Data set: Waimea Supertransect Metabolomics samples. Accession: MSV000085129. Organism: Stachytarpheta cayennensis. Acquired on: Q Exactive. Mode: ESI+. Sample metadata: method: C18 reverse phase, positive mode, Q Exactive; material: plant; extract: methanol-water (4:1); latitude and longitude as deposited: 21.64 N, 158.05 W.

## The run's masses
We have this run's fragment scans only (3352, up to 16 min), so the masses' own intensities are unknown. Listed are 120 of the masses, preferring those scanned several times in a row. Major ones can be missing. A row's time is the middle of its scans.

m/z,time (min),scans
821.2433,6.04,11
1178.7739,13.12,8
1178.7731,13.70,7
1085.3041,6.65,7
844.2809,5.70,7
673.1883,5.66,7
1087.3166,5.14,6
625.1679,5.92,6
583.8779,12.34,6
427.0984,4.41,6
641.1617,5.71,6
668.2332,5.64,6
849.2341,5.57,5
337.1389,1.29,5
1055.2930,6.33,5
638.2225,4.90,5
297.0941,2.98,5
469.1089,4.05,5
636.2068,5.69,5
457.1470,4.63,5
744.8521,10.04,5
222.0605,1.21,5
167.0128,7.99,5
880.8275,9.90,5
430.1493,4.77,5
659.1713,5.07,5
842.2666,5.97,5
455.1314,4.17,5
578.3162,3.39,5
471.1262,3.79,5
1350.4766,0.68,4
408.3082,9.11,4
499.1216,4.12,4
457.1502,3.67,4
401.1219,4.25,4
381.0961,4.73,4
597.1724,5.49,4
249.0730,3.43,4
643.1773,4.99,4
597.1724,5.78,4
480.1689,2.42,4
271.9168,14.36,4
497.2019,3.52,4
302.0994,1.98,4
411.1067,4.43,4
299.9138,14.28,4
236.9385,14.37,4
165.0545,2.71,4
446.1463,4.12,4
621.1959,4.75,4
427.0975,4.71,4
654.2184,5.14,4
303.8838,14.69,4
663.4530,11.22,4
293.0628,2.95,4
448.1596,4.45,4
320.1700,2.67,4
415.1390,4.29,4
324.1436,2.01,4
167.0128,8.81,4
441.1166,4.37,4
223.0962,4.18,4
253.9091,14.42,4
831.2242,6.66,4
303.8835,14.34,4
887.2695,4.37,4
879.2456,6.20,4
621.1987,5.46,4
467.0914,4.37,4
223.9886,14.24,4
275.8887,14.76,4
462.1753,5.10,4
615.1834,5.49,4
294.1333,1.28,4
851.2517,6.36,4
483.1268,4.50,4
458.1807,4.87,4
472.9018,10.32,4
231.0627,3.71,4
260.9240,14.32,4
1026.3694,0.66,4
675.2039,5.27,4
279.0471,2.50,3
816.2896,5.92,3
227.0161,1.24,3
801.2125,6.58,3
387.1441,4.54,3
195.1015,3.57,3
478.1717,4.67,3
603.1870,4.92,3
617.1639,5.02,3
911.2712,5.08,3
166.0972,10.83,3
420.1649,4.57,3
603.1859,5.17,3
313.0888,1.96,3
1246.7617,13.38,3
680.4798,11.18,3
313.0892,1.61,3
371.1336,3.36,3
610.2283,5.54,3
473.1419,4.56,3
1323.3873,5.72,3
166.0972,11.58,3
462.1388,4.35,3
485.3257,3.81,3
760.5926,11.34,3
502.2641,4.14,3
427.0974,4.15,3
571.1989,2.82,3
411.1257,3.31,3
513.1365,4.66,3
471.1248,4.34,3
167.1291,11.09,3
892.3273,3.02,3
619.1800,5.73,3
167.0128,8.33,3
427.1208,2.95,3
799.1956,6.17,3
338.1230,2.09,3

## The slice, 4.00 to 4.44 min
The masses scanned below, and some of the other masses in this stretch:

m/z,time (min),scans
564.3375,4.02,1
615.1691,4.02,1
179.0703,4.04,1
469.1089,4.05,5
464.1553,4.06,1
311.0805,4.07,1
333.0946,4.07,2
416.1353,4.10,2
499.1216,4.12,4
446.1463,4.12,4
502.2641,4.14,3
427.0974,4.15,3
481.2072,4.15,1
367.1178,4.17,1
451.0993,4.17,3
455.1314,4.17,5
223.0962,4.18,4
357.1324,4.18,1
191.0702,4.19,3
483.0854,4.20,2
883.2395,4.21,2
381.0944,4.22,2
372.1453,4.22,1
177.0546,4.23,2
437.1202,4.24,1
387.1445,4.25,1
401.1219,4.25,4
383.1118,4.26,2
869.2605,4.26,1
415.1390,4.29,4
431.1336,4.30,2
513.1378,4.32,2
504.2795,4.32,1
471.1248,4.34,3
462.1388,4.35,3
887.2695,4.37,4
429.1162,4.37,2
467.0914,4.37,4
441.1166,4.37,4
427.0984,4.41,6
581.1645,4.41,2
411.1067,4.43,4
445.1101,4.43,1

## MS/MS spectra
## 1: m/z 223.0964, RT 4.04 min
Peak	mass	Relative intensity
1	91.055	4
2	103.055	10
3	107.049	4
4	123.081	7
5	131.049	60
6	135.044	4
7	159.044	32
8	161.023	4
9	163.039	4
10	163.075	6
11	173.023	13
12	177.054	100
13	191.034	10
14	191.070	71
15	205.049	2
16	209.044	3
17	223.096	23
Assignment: Likely formula C12H14O4 ([M+H]+, ion C12H15O4+).
Possible structures for C12H14O4 [M+H]+ (probability): dimethyl 2-benzylpropanedioate, COC(=O)C(Cc1ccccc1)C(=O)OC: 0.06 | dimethyl 3,3a,6,6a-tetrahydropentalene-1,4-dicarboxylate, COC(=O)C1=CCC2C(C(=O)OC)=CCC12: 0.04 | none of these: 0.90
Peak assignments: 223.096 C12H15O4+ precursor | 191.070 C11H11O3+ (loss of CH4O) | 177.054 C10H9O3+ (loss of C2H6O) | 163.075 C10H11O2+ (loss of C2H4O2) | 163.039 C9H7O3+ (loss of C3H8O) | 159.044 C10H7O2+ | 131.049 C9H7O+ (loss of C3H8O3) | 123.081 C8H11O+ | 107.049 C7H7O+ | 103.055 C8H7+

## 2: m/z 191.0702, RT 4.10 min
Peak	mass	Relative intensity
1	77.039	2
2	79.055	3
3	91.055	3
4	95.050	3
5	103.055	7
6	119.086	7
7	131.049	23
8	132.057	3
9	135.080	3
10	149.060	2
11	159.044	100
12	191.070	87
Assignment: Level 3: related to the [M+H-H2O]+ ion of IsoFerulic acid, COc1ccc(C=CC(=O)O)cc1O, with +CH2 (+14.0157 Da). That gives C11H11O3+. The formula is firmer than the structure.
Peak assignments: 191.070 C11H11O3+ precursor | 159.044 C10H7O2+ (loss of CH4O) | 149.060 C9H9O2+ (loss of C2H2O) | 135.080 C9H11O+ (loss of C2O2) | 131.049 C9H7O+ (loss of C2H4O2) | 119.086 C9H11+ (loss of C2O3) | 103.055 C8H7+ (loss of C3H4O3)

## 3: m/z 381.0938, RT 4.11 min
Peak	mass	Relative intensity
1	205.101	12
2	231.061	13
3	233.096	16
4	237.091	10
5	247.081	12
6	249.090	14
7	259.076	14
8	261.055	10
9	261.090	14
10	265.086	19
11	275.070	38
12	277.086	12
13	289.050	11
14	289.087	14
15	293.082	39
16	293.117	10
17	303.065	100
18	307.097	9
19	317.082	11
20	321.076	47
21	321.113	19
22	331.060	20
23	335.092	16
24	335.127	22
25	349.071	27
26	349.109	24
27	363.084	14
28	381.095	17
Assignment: Likely formula C19H18O7 ([M+Na]+, ion C19H18NaO7+). This ion alone may not settle the call.
Peak assignments: 381.095 C19H18NaO7+ precursor | 363.084 C19H16NaO6+ (loss of H2O) | 321.076 C19H13O5+ | 307.097 C19H15O4+ | 303.065 C19H11O4+ | 293.082 C18H13O4+ | 289.087 C19H13O3+ | 277.086 C18H13O3+ | 265.086 C17H13O3+ | 261.055 C17H9O3+ | 259.076 C18H11O2+ | 237.091 C16H13O2+ | 233.096 C17H13O+ | 205.101 C16H13+

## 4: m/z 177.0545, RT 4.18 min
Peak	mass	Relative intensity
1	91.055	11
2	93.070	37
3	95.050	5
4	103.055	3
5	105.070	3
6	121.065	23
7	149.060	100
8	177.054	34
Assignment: Ion formula C10H9O3+; adduct and structure open.
Peak assignments: 177.054 C10H9O3+ precursor | 149.060 C9H9O2+ (loss of CO) | 121.065 C8H9O+ (loss of C2O2) | 95.050 C6H7O+ (loss of C4H2O2) | 93.070 C7H9+ (loss of C3O3) | 91.055 C7H7+ (loss of C3H2O3)

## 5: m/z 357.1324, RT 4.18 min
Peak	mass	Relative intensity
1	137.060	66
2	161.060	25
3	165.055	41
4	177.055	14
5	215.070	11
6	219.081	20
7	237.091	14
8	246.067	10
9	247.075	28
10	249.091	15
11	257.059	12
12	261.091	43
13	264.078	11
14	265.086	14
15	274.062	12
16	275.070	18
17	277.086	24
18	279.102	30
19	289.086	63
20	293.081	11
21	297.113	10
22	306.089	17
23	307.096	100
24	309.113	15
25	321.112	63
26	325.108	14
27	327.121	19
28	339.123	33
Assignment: Ion formula C20H21O6+; adduct and structure open.
Peak assignments: 339.123 C20H19O5+ (loss of H2O) | 325.108 C19H17O5+ (loss of CH4O) | 321.112 C20H17O4+ (loss of 2 H2O) | 309.113 C19H17O4+ (loss of CH4O2) | 306.089 C19H14O4+• | 297.113 C18H17O4+ (loss of C2H4O2) | 293.081 C18H13O4+ | 289.086 C19H13O3+ | 279.102 C18H15O3+ (loss of C2H6O3) | 277.086 C18H13O3+ | 265.086 C17H13O3+ (loss of C3H8O3) | 264.078 C17H12O3+• | 261.091 C18H13O2+ | 249.091 C17H13O2+ | 247.075 C17H11O2+ | 237.091 C16H13O2+ | 219.081 C16H11O+ | 215.070 C13H11O3+ | 177.055 C10H9O3+ | 165.055 C9H9O3+ | 161.060 C10H9O2+ | 137.060 C8H9O2+

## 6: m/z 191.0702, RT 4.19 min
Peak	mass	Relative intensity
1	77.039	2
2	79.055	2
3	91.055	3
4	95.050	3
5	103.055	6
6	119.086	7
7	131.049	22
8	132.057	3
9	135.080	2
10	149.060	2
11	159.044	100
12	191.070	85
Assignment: Ion formula C11H11O3+; adduct and structure open.
Peak assignments: 191.070 C11H11O3+ precursor | 159.044 C10H7O2+ (loss of CH4O) | 131.049 C9H7O+ (loss of C2H4O2) | 119.086 C9H11+ (loss of C2O3) | 103.055 C8H7+ (loss of C3H4O3)

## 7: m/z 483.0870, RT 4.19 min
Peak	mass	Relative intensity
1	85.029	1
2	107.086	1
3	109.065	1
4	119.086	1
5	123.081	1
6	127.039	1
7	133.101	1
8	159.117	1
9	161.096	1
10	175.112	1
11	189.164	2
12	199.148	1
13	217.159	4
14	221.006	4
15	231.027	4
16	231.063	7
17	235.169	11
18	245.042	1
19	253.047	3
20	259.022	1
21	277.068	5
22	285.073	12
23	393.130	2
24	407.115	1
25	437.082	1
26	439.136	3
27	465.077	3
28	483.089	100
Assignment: Precursor loses H2O to 465.077. By mass alone: 159.117 C12H15+, 133.101 C10H13+, 127.039 C6H7O3+, 123.081 C8H11O+, 119.086 C9H11+, 107.086 C8H11+, 85.029 C4H5O2+. Tentative formulas, best first: C15H25NaO14P+, score 0.23. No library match.

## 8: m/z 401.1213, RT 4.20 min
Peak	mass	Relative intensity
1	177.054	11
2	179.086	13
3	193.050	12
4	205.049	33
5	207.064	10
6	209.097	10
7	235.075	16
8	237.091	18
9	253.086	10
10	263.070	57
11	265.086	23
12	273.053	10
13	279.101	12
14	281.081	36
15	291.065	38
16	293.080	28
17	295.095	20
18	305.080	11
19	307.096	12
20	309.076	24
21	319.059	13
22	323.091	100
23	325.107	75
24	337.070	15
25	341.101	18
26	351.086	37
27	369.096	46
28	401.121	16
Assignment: Probably not a sample metabolite as such: calcium adduct ion, CaC15H25N2O8+.

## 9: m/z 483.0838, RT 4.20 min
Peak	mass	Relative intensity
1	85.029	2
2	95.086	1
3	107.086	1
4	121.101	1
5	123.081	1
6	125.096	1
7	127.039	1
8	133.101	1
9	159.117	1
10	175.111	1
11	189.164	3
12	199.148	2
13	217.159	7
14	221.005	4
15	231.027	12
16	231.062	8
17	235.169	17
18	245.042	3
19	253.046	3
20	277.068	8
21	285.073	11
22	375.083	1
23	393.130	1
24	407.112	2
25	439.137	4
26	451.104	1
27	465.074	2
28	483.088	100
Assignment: Precursor loses H2O to 465.074. By mass alone: 159.117 C12H15+, 133.101 C10H13+, 127.039 C6H7O3+, 125.096 C8H13O+, 123.081 C8H11O+, 121.101 C9H13+, 107.086 C8H11+, 95.086 C7H11+, 85.029 C4H5O2+. Formula: undetermined. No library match.

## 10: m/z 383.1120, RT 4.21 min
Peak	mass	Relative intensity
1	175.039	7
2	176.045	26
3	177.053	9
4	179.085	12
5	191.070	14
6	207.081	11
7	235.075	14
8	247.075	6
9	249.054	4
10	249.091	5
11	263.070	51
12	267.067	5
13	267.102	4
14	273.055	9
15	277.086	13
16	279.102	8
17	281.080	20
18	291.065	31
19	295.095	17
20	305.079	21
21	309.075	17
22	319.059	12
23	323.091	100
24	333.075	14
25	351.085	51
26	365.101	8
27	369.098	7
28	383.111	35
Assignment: Ion formula C21H19O7+; adduct and structure open.

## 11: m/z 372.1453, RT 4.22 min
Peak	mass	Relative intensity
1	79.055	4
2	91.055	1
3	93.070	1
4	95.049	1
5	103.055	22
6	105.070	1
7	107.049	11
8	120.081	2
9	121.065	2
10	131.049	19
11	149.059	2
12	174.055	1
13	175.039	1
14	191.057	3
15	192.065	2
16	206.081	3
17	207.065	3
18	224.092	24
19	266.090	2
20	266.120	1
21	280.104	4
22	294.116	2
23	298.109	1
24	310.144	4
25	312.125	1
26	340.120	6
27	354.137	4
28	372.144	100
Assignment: Best ion formula, uncertain: C20H22NO6+.
Peak assignments: 372.144 C20H22NO6+ precursor | 310.144 C19H20NO3+ (loss of CH2O3) | 298.109 C17H16NO4+ (loss of C3H6O2) | 224.092 C11H14NO4+ | 207.065 C11H11O4+ | 206.081 C11H12NO3+ | 191.057 C10H9NO3+• | 149.059 C9H9O2+ | 131.049 C9H7O+ | 121.065 C8H9O+ | 120.081 C8H10N+ | 107.049 C7H7O+ | 105.070 C8H9+ | 103.055 C8H7+ | 93.070 C7H9+ | 91.055 C7H7+ | 79.055 C6H7+

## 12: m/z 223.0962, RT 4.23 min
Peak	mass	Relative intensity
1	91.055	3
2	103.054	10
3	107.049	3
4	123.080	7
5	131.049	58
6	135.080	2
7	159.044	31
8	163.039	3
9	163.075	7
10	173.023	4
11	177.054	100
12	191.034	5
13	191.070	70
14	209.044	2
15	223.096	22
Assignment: Likely formula C12H14O4 ([M+H]+, ion C12H15O4+).
Possible structures for C12H14O4 [M+H]+ (probability): dimethyl 2-benzylpropanedioate, COC(=O)C(Cc1ccccc1)C(=O)OC: 0.06 | dimethyl 3,3a,6,6a-tetrahydropentalene-1,4-dicarboxylate, COC(=O)C1=CCC2C(C(=O)OC)=CCC12: 0.04 | none of these: 0.90
Peak assignments: 223.096 C12H15O4+ precursor | 191.070 C11H11O3+ (loss of CH4O) | 177.054 C10H9O3+ (loss of C2H6O) | 163.075 C10H11O2+ (loss of C2H4O2) | 159.044 C10H7O2+ | 131.049 C9H7O+ (loss of C3H8O3) | 123.080 C8H11O+ | 103.054 C8H7+

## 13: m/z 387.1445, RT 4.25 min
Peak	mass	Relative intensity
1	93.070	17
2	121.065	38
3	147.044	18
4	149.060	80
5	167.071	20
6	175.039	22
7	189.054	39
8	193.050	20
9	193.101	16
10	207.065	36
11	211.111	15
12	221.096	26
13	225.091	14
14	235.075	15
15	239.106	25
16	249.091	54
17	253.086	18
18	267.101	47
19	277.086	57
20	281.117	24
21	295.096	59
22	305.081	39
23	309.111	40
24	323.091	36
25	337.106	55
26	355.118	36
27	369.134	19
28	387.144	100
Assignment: Ion formula C21H23O7+; adduct and structure open.
Peak assignments: 387.144 C21H23O7+ precursor | 369.134 C21H21O6+ (loss of H2O) | 355.118 C20H19O6+ (loss of CH4O) | 305.081 C19H13O4+ | 281.117 C18H17O3+ | 277.086 C18H13O3+ | 267.101 C17H15O3+ | 253.086 C16H13O3+ | 249.091 C17H13O2+ | 239.106 C16H15O2+ | 235.075 C16H11O2+ | 225.091 C15H13O2+ | 221.096 C16H13O+ | 211.111 C15H15O+ | 207.065 C11H11O4+ | 193.101 C15H13+ | 193.050 C10H9O4+ | 189.054 C11H9O3+ | 175.039 C10H7O3+ | 167.071 C9H11O3+ | 149.060 C9H9O2+ | 147.044 C9H7O2+ | 121.065 C8H9O+ | 93.070 C7H9+

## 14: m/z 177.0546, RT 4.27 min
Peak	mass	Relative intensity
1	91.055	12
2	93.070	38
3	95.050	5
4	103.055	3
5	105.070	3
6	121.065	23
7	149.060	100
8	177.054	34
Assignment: Ion formula C10H9O3+; adduct and structure open.
Peak assignments: 177.054 C10H9O3+ precursor | 149.060 C9H9O2+ (loss of CO) | 121.065 C8H9O+ (loss of C2O2) | 95.050 C6H7O+ (loss of C4H2O2) | 93.070 C7H9+ (loss of C3O3) | 91.055 C7H7+ (loss of C3H2O3)

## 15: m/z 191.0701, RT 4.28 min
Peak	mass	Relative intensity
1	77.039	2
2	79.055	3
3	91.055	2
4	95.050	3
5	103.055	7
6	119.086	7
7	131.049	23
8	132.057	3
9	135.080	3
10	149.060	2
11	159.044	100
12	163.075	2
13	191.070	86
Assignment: Ion formula C11H11O3+; adduct and structure open.
Peak assignments: 191.070 C11H11O3+ precursor | 159.044 C10H7O2+ (loss of CH4O) | 131.049 C9H7O+ (loss of C2H4O2) | 119.086 C9H11+ (loss of C2O3) | 103.055 C8H7+ (loss of C3H4O3)

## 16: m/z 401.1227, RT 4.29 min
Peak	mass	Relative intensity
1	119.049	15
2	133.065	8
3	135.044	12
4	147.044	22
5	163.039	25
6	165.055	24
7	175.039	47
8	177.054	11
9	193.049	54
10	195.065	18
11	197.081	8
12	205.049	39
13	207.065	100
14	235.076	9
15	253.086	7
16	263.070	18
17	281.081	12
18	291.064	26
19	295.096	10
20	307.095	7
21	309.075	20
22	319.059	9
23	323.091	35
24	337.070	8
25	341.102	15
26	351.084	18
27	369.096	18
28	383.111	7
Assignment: Likely formula C21H20O8 ([M+H]+, ion C21H21O8+).
Peak assignments: 341.102 C19H17O6+ (loss of C2H4O2) | 337.070 C19H13O6+ | 309.075 C18H13O5+ (loss of C3H8O3) | 295.096 C18H15O4+ | 281.081 C17H13O4+ | 263.070 C17H11O3+ | 253.086 C16H13O3+ | 235.076 C16H11O2+ | 207.065 C11H11O4+ | 205.049 C11H9O4+ | 197.081 C10H13O4+ | 195.065 C10H11O4+ | 193.049 C10H9O4+ | 177.054 C10H9O3+ | 175.039 C10H7O3+ | 165.055 C9H9O3+ | 163.039 C9H7O3+ | 147.044 C9H7O2+ | 135.044 C8H7O2+ | 133.065 C9H9O+ | 119.049 C8H7O+

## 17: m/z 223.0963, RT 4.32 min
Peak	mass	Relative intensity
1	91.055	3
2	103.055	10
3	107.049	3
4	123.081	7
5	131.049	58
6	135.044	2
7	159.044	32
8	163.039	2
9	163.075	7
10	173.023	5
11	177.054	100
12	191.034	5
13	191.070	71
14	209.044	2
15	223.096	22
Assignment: Likely formula C12H14O4 ([M+H]+, ion C12H15O4+).
Possible structures for C12H14O4 [M+H]+ (probability): dimethyl 2-benzylpropanedioate, COC(=O)C(Cc1ccccc1)C(=O)OC: 0.06 | dimethyl 3,3a,6,6a-tetrahydropentalene-1,4-dicarboxylate, COC(=O)C1=CCC2C(C(=O)OC)=CCC12: 0.04 | none of these: 0.90
Peak assignments: 223.096 C12H15O4+ precursor | 191.070 C11H11O3+ (loss of CH4O) | 177.054 C10H9O3+ (loss of C2H6O) | 163.075 C10H11O2+ (loss of C2H4O2) | 159.044 C10H7O2+ | 131.049 C9H7O+ (loss of C3H8O3) | 123.081 C8H11O+ | 103.055 C8H7+

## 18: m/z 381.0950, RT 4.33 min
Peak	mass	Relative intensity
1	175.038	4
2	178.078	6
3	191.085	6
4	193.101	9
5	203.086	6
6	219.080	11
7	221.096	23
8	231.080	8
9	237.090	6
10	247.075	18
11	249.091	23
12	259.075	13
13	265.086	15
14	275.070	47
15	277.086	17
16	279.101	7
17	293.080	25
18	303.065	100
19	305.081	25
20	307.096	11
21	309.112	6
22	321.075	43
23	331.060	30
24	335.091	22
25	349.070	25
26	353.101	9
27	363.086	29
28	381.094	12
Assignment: Ion formula C21H17O7+; adduct and structure open.
Peak assignments: 381.094 C21H17O7+ precursor | 363.086 C21H15O6+ (loss of H2O) | 331.060 C20H11O5+ | 321.075 C19H13O5+ (loss of C2H4O2) | 305.081 C19H13O4+ (loss of C2H4O3) | 303.065 C19H11O4+ (loss of C2H6O3) | 293.080 C18H13O4+ (loss of C3H4O3) | 277.086 C18H13O3+ | 275.070 C18H11O3+ | 265.086 C17H13O3+ | 259.075 C18H11O2+ | 249.091 C17H13O2+ | 247.075 C17H11O2+ | 231.080 C17H11O+ | 221.096 C16H13O+ | 219.080 C16H11O+ | 203.086 C16H11+ | 193.101 C15H13+ | 191.085 C15H11+ | 175.038 C10H7O3+

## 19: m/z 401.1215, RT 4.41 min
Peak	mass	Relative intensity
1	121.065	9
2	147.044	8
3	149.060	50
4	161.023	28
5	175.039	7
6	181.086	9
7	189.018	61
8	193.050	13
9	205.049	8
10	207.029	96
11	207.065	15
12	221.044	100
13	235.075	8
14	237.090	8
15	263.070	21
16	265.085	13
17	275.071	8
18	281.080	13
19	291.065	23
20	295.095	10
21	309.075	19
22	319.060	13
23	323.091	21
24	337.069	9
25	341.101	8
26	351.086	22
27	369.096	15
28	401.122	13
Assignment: Probably not a sample metabolite as such: calcium adduct ion, CaC13H26N2O8Na+.

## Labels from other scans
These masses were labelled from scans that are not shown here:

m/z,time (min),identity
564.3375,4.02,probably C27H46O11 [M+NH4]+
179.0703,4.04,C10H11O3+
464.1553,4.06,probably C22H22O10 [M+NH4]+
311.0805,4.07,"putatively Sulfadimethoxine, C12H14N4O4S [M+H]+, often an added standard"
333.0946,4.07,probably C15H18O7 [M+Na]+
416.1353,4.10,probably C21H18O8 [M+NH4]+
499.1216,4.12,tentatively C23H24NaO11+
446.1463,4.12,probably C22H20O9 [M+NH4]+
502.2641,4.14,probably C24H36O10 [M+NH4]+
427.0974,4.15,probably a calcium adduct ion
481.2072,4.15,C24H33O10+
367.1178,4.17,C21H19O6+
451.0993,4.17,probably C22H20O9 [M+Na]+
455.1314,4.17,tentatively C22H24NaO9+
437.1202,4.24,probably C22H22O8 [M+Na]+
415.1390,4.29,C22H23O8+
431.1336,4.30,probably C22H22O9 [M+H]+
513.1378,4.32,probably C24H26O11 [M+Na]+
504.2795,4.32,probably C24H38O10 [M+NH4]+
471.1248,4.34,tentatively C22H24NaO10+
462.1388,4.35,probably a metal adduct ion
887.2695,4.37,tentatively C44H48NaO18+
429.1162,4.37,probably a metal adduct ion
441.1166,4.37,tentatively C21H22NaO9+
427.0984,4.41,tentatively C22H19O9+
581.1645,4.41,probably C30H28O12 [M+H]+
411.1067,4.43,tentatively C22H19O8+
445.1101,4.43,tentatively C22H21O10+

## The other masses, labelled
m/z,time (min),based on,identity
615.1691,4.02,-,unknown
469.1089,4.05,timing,probably [M+Na]+ of the molecule that gives 464.1553 (C22H22O10)
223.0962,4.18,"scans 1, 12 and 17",probably C12H14O4 [M+H]+
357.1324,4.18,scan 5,C20H21O6+
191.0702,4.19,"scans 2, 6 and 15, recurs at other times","C11H11O3+ (perhaps background, or a peak's tail)"
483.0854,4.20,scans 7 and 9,unknown
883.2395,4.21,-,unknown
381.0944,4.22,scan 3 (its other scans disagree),probably C19H18O7 [M+Na]+
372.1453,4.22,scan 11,tentatively C20H22NO6+
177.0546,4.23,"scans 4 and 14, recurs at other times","C10H9O3+ (perhaps background, or a peak's tail)"
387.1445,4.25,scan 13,C21H23O7+
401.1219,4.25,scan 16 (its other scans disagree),probably C21H20O8 [M+H]+
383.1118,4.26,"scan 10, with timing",probably [M+H-H2O]+ of the molecule that gives 401.1219 (C21H20O8)
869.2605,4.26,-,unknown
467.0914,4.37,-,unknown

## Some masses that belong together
- At 4.06 min, 2 masses probably come from one molecule, C22H22O10: 464.1553 [M+NH4]+ and 469.1089 [M+Na]+.
- At 4.25 min, 2 masses probably come from one molecule, C21H20O8: 401.1219 [M+H]+ and 383.1118 [M+H-H2O]+.